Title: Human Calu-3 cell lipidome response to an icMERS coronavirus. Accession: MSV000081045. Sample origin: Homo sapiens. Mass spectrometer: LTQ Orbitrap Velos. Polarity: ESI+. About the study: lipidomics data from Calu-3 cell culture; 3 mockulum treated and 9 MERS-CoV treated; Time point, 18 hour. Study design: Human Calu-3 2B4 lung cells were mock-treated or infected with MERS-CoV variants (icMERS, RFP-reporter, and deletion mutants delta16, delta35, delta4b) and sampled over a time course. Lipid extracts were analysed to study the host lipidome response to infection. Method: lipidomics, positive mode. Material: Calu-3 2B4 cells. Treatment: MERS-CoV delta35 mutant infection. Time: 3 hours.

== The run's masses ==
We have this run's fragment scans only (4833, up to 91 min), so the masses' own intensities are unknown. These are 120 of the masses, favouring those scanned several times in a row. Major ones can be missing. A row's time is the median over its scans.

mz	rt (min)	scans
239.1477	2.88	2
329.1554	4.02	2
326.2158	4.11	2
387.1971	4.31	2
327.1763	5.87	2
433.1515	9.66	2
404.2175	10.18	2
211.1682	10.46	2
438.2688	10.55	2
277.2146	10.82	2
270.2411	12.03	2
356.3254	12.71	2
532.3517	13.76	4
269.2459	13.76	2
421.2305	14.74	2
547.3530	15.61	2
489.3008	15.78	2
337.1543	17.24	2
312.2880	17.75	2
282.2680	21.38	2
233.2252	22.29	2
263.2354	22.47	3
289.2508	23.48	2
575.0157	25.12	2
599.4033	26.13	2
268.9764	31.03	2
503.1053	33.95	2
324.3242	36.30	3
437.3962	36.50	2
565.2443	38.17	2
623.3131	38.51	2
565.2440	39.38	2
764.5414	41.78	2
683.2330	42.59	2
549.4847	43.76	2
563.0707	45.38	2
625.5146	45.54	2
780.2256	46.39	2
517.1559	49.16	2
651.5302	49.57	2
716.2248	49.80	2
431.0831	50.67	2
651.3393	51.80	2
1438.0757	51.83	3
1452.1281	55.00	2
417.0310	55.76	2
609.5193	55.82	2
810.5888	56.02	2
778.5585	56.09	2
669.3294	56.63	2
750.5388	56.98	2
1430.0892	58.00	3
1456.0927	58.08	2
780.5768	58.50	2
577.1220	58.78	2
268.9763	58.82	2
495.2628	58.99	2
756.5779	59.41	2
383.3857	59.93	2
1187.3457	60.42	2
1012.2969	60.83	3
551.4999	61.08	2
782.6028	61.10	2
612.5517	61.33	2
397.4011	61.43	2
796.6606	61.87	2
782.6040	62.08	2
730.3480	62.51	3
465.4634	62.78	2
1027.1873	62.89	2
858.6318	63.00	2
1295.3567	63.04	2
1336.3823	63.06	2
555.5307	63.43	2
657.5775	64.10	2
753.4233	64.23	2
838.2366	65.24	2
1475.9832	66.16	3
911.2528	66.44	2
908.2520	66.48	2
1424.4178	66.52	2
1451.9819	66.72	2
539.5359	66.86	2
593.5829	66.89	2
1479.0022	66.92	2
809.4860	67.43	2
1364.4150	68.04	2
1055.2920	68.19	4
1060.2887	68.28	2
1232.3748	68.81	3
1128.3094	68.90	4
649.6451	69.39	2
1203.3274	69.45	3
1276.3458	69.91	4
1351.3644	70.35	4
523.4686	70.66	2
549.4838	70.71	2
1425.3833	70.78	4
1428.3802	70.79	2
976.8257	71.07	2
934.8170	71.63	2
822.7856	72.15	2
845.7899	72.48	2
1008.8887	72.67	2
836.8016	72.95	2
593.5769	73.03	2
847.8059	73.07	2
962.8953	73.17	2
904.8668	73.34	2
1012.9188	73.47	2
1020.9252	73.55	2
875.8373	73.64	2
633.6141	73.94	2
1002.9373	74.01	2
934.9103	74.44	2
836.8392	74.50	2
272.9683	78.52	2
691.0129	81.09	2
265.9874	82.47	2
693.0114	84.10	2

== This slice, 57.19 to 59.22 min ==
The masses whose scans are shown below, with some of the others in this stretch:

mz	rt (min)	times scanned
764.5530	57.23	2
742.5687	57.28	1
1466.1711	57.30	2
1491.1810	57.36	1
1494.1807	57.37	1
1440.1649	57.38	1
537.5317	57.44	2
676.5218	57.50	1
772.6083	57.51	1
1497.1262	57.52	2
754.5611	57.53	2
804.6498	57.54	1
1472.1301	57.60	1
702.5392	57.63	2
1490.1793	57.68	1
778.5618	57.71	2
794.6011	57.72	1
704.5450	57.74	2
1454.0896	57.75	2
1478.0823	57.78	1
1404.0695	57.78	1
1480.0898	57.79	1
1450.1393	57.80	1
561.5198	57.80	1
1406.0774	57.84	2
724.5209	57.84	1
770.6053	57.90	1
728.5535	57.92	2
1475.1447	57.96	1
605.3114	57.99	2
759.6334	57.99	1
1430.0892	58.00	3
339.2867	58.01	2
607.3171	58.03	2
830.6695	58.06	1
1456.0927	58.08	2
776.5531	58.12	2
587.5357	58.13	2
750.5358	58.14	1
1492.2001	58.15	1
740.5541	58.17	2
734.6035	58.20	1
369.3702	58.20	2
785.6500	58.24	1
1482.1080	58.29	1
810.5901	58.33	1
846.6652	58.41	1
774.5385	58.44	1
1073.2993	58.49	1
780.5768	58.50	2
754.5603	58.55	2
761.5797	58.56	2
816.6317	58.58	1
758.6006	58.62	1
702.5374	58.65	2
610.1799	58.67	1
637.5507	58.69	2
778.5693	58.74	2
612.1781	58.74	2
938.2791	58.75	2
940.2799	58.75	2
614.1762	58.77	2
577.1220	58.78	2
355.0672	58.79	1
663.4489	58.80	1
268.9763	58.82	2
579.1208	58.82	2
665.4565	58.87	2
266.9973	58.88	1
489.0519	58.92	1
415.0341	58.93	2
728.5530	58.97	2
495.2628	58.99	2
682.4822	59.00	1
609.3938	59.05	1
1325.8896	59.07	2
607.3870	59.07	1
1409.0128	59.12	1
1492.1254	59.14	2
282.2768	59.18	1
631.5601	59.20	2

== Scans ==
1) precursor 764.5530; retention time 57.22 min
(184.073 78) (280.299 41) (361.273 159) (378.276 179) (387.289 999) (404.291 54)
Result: Composition C44H79NO7P+; not identified further. Class: Glycerophospholipids.

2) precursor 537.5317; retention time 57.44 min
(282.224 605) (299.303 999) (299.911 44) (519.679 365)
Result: Ion formula probably C34H69N2O2+. This scan alone may not settle the call.

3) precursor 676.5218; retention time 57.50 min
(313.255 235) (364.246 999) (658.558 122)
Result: Ion formula probably C37H75NO7P+. This scan alone may not settle the call.

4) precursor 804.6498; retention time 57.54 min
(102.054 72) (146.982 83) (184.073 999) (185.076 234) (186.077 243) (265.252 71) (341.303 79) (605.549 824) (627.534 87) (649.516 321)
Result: Low-mass fragments fit 102.054 C4H8NO2+.

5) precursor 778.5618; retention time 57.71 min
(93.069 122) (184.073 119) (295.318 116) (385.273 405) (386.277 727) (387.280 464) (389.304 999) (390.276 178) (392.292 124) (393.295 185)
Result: Low-mass fragments fit 93.069 C7H9+.

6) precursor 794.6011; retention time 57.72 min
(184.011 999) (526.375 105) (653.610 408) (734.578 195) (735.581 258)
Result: Ion formula probably C46H85NO7P+. Some main peaks are unassigned, so the spectrum may be mixed.

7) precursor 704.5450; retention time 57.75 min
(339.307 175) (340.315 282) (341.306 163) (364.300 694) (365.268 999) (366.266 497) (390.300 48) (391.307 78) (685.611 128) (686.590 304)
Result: Ion formula probably C39H77NO7P+. The selected precursor is its M+2 isotope peak.

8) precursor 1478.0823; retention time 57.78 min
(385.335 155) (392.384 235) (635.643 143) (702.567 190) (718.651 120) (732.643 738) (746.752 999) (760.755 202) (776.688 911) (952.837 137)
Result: Composition C82H156N2NaO14P2+; not identified further. Another ion of the same compound would help confirm this. Some main peaks are unassigned, so the spectrum may be mixed.

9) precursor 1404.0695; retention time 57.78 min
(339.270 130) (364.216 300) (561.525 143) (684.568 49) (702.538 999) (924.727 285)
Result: Ion formula probably C78H153N2O14P2+. Another ion of the same compound would help confirm this. Some main peaks are unassigned, so the spectrum may be mixed.

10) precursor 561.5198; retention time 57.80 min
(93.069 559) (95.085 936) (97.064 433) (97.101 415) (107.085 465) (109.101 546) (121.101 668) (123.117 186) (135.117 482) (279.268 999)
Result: Peaks explained: 279.268 C19H35O+, 95.085 C7H11+. C37H69O3+; most likely C37H68O3 as [M+H]+. No structure assigned.

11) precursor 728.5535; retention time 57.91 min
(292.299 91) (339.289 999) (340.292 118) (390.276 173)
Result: Assigned ions: 390.276 C20H41NO4P+, 339.289 C21H39O3+. C41H79NO7P+; most likely C41H78NO7P as [M+H]+. No structure assigned.

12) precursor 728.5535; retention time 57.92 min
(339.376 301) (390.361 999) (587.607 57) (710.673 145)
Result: Tentatively the lipid PE 36:1 (C41H80NO8P, [M+H-H2O]+).

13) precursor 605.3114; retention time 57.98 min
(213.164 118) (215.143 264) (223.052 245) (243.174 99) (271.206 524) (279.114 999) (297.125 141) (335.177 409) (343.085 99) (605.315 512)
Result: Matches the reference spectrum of Bis (2,4-di-tert-butylphenyl) pentaerythritol diphosphite. Formula C33H50O6P2, ion [M+H]+, structure CC(C)(C)c1ccc(OP2OCC3(CO2)COP(Oc2ccc(C(C)(C)C)cc2C(C)(C)C)OC3)c(C(C)(C)C)c1. A positional isomer or stereoisomer could give the same spectrum.

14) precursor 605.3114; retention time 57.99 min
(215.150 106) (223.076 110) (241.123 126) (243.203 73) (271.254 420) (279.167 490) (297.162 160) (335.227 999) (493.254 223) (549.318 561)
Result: Composition C33H51O6P2+; not identified further. This scan alone may not settle the call.

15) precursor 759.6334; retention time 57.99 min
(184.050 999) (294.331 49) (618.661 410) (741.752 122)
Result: Tentatively the lipid PE-Cer 41:1;O2 (C43H87N2O6P, [M+H]+). This scan alone may not settle the call.

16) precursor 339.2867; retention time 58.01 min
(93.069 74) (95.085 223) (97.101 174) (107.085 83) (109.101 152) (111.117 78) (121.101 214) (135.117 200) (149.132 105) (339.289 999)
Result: Fragments: 135.117 C10H15+, 121.101 C9H13+, 95.085 C7H11+. Composition C21H39O3+; not identified further.

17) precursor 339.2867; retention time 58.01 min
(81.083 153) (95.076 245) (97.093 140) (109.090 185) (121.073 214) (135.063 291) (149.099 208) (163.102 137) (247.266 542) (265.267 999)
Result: Composition C21H39O3+; not identified further. This scan alone may not settle the call. Some main peaks are unassigned, so the spectrum may be mixed.

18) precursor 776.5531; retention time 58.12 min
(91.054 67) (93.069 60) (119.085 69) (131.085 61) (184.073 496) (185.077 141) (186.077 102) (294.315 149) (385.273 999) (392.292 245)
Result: Composition C45H79NO7P+; not identified further. Class: Glycerophospholipids.

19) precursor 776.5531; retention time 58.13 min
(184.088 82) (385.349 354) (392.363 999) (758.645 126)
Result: Composition C45H79NO7P+; not identified further. Class: Glycerophospholipids. This scan alone may not settle the call.

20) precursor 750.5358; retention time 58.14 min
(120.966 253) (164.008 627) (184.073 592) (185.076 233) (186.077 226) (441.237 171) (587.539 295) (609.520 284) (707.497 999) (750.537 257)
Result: Losses from the precursor: C2H8NO4P to 609.520. Composition C41H78NNaO7P+; not identified further. Class: Glycerophospholipids. This scan alone may not settle the call.

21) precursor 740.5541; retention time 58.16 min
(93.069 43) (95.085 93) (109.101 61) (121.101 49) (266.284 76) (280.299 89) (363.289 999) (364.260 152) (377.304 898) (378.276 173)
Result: Composition C42H79NO7P+; not identified further. Class: Glycerophospholipids.

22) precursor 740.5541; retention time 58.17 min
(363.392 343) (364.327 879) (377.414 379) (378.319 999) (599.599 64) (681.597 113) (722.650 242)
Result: Composition C42H79NO7P+; not identified further. This scan alone may not settle the call.

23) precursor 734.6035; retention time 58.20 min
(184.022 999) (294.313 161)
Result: Ion formula probably C41H85NO7P+. This scan alone may not settle the call. Some main peaks are unassigned, so the spectrum may be mixed.

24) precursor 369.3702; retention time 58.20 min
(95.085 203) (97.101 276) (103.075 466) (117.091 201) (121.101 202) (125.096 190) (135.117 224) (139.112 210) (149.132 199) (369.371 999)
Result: Ion formula probably C24H49O2+. Class: Fatty Acyls.

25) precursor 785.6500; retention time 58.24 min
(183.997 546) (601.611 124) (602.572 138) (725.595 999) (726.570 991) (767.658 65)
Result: Composition C45H90N2O6P+; not identified further. This scan alone may not settle the call.

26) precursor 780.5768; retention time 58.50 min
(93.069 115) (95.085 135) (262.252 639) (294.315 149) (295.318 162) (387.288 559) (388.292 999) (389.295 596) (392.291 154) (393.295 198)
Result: Ion formula probably C45H81NO7P+. The selected precursor is its M+2 isotope peak.

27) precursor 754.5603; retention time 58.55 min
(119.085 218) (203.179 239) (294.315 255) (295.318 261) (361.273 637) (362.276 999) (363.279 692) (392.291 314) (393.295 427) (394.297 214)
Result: Low-mass fragments fit 119.085 C9H11+.

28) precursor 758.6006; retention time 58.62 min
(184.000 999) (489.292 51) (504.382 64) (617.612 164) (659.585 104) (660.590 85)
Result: Candidate ion formulas, none certain: C43H85NO7P+ 0.80. If right, neutral C43H84NO7P, [M+H]+. Assuming C43H85NO7P+: peaks explained: 660.590 C42H78NO4+, 504.382 C27H55NO5P+, 184.000 C3H7NO6P+.

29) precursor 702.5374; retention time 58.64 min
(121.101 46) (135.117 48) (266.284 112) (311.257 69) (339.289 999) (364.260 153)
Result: Fragment formulas: 364.260 C18H39NO4P+, 339.289 C21H39O3+. C39H77NO7P+; most likely C39H76NO7P as [M+H]+. No structure assigned. Class: Glycerophospholipids.

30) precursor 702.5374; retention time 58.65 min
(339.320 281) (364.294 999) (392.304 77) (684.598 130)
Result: Ion formula probably C39H77NO7P+. This scan alone may not settle the call.

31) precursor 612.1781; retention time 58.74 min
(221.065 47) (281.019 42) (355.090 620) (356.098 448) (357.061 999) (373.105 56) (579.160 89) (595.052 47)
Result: Reads as siloxane background ion. This scan alone may not settle the call.

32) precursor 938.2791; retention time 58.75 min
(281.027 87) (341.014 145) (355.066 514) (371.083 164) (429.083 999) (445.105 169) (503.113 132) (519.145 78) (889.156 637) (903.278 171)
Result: Reads as siloxane background ion. This scan alone may not settle the call.

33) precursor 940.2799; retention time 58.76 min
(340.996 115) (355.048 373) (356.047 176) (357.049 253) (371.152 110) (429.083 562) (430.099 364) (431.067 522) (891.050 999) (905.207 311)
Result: Reads as siloxane background ion. This scan alone may not settle the call.

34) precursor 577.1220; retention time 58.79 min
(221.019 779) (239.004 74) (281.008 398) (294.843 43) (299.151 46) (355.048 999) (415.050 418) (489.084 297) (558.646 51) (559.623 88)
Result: Reads as siloxane background ion. This scan alone may not settle the call.

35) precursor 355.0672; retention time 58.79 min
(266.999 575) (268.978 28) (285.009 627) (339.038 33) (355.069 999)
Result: Reads as siloxane background ion.

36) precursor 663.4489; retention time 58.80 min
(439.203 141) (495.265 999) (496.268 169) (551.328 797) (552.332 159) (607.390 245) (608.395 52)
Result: Losses from the precursor: C4H8 to 607.390. Assigned product ions: 607.390 C38H56O4P+, 551.328 C34H48O4P+, 495.265 C30H40O4P+. Likely Tris(2,4-di-tert-butylphenyl)phosphate, CC(C)(C)c1ccc(OP(=O)(Oc2ccc(C(C)(C)C)cc2C(C)(C)C)Oc2ccc(C(C)(C)C)cc2C(C)(C)C)c(C(C)(C)C)c1 (C42H63O4P, [M+H]+). Class: Organic phosphoric acids and derivatives.
Candidates for C42H63O4P [M+H]+, with the chance of each: Tris(2,4-di-tert-butylphenyl)phosphate, CC(C)(C)c1ccc(OP(=O)(Oc2ccc(C(C)(C)C)cc2C(C)(C)C)Oc2ccc(C(C)(C)C)cc2C(C)(C)C)c(C(C)(C)C)c1 (83%); other (17%)

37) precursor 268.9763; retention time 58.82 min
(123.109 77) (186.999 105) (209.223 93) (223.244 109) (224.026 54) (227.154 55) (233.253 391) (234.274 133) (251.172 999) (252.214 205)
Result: Reads as inorganic or metal-containing ion. This scan alone may not settle the call.

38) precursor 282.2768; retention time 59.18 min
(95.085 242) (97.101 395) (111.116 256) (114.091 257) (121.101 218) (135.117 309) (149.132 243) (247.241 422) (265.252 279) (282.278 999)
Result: The precursor loses H3N (ammonia) to 265.252. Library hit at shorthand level: FA 18:1 amide | C18H35NO | [M+H]+. The chain is known only by its carbons and double bonds.

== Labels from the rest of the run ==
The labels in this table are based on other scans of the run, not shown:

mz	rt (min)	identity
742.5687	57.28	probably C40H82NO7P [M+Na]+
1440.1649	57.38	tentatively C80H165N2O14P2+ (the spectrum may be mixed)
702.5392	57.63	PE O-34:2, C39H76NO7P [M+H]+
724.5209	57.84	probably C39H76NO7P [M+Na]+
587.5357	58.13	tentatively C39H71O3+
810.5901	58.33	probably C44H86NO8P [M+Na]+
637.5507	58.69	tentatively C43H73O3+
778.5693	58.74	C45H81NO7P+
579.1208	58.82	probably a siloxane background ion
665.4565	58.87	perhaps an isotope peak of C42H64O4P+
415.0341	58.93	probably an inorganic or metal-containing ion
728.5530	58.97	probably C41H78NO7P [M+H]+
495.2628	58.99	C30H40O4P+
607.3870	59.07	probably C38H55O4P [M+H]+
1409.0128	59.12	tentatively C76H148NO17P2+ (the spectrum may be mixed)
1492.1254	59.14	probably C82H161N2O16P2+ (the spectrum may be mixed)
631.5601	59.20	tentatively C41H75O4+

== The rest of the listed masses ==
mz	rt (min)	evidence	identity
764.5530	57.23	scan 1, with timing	C44H79NO7P+, though it may just be [M+2Na-H]+ of the molecule that gives 742.5687 (C40H82NO7P)
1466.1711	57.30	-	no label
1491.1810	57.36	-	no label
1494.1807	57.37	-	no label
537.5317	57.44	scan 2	tentatively C34H69N2O2+
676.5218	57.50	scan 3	tentatively C37H75NO7P+
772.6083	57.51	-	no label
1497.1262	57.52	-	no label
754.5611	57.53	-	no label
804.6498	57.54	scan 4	no label
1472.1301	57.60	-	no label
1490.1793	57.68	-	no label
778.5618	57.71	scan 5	no label
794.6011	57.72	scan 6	tentatively C46H85NO7P+ (the spectrum may be mixed)
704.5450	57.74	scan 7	perhaps an isotope peak of C39H77NO7P+
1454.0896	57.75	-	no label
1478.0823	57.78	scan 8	probably C82H156N2NaO14P2+ (the spectrum may be mixed)
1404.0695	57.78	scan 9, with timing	probably [2M+H]+ of the molecule that gives 724.5209 (C39H76NO7P)
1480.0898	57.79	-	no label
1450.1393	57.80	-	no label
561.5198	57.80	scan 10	probably C37H68O3 [M+H]+
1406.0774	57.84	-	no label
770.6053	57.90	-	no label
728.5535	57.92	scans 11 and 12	tentatively PE 36:1, C41H80NO8P [M+H-H2O]+
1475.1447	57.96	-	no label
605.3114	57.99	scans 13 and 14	putatively Bis (2,4-di-tert-butylphenyl) pentaerythritol diphosphite, C33H50O6P2 [M+H]+, usually a lab contaminant
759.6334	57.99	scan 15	tentatively PE-Cer 41:1;O2, C43H87N2O6P [M+H]+
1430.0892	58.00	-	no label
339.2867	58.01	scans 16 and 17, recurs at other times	C21H39O3+ (perhaps background, or a peak's tail)
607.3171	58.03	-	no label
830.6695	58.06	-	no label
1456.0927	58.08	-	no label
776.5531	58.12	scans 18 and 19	C45H79NO7P+
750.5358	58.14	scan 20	probably C41H78NNaO7P+
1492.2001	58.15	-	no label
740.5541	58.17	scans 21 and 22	C42H79NO7P+
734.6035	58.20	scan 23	tentatively C41H85NO7P+ (the spectrum may be mixed)
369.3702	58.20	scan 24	tentatively C24H49O2+
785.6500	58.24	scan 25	probably C45H90N2O6P+
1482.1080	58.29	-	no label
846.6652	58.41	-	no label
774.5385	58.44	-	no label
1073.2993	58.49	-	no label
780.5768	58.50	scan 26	perhaps an isotope peak of C45H81NO7P+
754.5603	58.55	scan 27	no label
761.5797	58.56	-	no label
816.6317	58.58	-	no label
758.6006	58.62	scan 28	no label
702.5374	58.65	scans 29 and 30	probably C39H76NO7P [M+H]+
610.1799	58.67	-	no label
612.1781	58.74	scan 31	probably a siloxane background ion
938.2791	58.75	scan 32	probably a siloxane background ion
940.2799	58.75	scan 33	probably a siloxane background ion
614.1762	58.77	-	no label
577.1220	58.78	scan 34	probably a siloxane background ion
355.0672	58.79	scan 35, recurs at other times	probably a siloxane background ion (perhaps background, or a peak's tail)
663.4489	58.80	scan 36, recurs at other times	likely Tris(2,4-di-tert-butylphenyl)phosphate, C42H63O4P [M+H]+, usually a lab contaminant (perhaps background, or a peak's tail)
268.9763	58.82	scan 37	probably an inorganic or metal-containing ion
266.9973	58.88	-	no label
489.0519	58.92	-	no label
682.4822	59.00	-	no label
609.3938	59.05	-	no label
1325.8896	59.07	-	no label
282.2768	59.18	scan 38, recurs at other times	putatively FA 18:1 amide, C18H35NO [M+H]+, usually a lab contaminant (perhaps background, or a peak's tail)

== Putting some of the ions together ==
- At 57.84 min, 2 masses probably come from one molecule, C39H76NO7P: 724.5209 [M+Na]+ and 1404.0695 [2M+H]+.